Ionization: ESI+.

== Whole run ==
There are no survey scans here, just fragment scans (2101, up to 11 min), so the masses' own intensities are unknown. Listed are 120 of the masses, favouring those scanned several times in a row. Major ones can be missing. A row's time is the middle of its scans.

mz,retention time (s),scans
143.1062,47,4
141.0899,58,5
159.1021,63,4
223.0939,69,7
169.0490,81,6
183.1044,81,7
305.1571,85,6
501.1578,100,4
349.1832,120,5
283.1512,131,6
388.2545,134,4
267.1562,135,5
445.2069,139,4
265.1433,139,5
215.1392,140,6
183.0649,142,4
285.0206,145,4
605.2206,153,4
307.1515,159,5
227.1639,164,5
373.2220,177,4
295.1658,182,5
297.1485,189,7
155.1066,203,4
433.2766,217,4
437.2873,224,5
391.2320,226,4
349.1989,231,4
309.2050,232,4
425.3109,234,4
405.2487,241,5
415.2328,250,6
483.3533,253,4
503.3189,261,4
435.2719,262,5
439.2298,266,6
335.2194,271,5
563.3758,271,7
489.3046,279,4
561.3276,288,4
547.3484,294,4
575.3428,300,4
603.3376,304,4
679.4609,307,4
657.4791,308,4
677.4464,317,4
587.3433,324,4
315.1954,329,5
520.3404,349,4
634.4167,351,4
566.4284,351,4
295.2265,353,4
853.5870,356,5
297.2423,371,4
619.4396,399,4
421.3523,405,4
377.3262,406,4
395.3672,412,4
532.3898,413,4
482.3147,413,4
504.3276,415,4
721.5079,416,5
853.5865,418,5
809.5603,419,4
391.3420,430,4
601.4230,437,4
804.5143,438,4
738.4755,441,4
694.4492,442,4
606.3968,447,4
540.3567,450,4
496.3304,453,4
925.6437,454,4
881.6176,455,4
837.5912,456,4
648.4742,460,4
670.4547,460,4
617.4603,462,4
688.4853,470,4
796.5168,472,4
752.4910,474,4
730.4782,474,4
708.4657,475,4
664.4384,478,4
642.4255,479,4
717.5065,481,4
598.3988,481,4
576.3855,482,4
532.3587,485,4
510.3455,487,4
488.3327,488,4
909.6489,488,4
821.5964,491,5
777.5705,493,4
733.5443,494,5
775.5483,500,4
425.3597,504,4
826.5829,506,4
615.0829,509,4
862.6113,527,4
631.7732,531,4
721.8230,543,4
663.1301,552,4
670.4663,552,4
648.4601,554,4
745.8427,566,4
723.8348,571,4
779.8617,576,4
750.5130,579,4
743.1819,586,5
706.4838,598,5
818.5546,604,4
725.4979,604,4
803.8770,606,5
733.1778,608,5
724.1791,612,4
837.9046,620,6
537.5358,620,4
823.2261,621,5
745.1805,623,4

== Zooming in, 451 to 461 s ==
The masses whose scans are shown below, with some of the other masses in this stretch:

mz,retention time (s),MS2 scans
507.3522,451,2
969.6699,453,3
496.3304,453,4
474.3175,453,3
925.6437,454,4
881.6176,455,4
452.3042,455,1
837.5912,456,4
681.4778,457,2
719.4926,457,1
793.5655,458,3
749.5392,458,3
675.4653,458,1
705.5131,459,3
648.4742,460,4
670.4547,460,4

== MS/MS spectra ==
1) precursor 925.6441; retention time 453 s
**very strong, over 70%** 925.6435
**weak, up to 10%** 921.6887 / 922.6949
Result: Best ion formula, uncertain: C46H94NaO16+. Another ion of the same compound would help confirm this.

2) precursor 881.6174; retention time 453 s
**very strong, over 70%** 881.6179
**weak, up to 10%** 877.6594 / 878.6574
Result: Best ion formula, uncertain: C44H90NaO15+. Another ion of the same compound would help confirm this.

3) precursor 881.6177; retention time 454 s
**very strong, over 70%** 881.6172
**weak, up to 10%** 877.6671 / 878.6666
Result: Ion formula C44H90NaO15+; adduct and structure open. Another ion of the same compound would help confirm this.

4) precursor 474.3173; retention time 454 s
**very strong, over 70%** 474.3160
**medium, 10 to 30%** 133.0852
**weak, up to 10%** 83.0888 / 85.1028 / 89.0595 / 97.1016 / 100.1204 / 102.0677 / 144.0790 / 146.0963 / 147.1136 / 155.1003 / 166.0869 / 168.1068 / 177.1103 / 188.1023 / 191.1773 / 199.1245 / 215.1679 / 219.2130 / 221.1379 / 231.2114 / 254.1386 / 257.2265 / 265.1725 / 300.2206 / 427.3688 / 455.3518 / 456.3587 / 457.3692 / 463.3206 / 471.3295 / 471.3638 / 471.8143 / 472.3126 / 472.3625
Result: Fragments with one fitting formula: 146.0963 C10H12N+, 97.1016 C7H13+, 89.0595 C4H9O2+.

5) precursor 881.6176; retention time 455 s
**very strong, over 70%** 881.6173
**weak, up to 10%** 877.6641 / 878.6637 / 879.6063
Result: Best ion formula, uncertain: C44H90NaO15+. Another ion of the same compound would help confirm this.

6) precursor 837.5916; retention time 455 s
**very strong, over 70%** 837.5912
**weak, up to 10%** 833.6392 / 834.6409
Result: Best ion formula, uncertain: C42H86NaO14+. Another ion of the same compound would help confirm this.

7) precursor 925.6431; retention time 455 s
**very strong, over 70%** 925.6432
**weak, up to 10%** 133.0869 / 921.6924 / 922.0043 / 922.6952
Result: Best ion formula, uncertain: C46H94NaO16+. Another ion of the same compound would help confirm this.

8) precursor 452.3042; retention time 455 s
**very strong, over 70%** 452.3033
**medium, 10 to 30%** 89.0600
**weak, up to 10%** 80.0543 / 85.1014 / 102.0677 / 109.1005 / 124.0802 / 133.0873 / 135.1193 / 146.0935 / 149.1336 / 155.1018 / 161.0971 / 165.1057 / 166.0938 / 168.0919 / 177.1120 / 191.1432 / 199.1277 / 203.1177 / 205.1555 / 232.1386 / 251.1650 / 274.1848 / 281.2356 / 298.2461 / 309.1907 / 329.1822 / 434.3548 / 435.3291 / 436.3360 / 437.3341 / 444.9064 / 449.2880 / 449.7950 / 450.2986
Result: Fragments with one fitting formula: 109.1005 C8H13+, 89.0600 C4H9O2+, 85.1014 C6H13+.

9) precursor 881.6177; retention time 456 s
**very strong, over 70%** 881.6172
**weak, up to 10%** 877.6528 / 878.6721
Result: Best ion formula, uncertain: C44H90NaO15+. Another ion of the same compound would help confirm this.

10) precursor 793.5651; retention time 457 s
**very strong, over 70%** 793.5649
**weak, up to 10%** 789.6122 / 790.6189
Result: Best ion formula, uncertain: C40H82NaO13+. Another ion of the same compound would help confirm this.

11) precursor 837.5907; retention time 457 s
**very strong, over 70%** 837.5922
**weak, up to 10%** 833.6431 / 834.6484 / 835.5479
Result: Best ion formula, uncertain: C42H86NaO14+. Another ion of the same compound would help confirm this.

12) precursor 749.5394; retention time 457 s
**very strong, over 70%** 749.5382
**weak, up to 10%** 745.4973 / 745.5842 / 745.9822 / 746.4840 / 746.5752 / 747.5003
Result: Best ion formula, uncertain: C38H78NaO12+. Another ion of the same compound would help confirm this.

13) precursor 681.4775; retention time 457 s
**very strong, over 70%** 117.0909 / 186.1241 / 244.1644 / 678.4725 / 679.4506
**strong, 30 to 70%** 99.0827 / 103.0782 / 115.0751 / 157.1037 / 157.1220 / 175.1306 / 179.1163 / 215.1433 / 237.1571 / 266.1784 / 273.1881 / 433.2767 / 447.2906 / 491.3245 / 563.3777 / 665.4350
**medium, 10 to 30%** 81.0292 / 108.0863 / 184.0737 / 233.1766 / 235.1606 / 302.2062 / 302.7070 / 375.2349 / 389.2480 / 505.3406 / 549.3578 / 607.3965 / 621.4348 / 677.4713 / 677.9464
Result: Fragments with one fitting formula: 157.1220 C9H17O2+, 117.0909 C6H13O2+, 115.0751 C6H11O2+.

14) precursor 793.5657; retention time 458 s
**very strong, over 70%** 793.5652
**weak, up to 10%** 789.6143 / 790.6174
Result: Best ion formula, uncertain: C40H82NaO13+. Another ion of the same compound would help confirm this.

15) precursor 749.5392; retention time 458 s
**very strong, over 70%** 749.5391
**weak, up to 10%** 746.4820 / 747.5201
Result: Best ion formula, uncertain: C38H78NaO12+. Another ion of the same compound would help confirm this.

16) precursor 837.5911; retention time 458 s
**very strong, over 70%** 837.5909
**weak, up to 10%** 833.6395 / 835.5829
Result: Best ion formula, uncertain: C42H86NaO14+. Another ion of the same compound would help confirm this.

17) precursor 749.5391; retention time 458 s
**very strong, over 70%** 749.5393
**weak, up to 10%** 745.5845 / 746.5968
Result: Best ion formula, uncertain: C38H78NaO12+. Another ion of the same compound would help confirm this.

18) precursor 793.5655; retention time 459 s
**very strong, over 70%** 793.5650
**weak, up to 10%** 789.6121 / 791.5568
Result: Best ion formula, uncertain: C40H82NaO13+. Another ion of the same compound would help confirm this.

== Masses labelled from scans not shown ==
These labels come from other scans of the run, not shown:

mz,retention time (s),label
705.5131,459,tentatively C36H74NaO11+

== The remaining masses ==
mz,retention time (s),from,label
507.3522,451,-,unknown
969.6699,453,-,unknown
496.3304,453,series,"likely an ethoxylated polymer, in a series with steps of C2H4O"
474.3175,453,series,"likely an ethoxylated polymer, in a series with steps of C2H4O"
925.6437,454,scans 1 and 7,tentatively C46H94NaO16+
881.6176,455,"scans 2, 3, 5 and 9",tentatively C44H90NaO15+
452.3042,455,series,"likely an ethoxylated polymer, in a series with steps of C2H4O"
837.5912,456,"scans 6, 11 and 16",tentatively C42H86NaO14+
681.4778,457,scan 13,unknown
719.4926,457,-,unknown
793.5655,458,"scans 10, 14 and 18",tentatively C40H82NaO13+
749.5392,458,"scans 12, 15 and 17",tentatively C38H78NaO12+
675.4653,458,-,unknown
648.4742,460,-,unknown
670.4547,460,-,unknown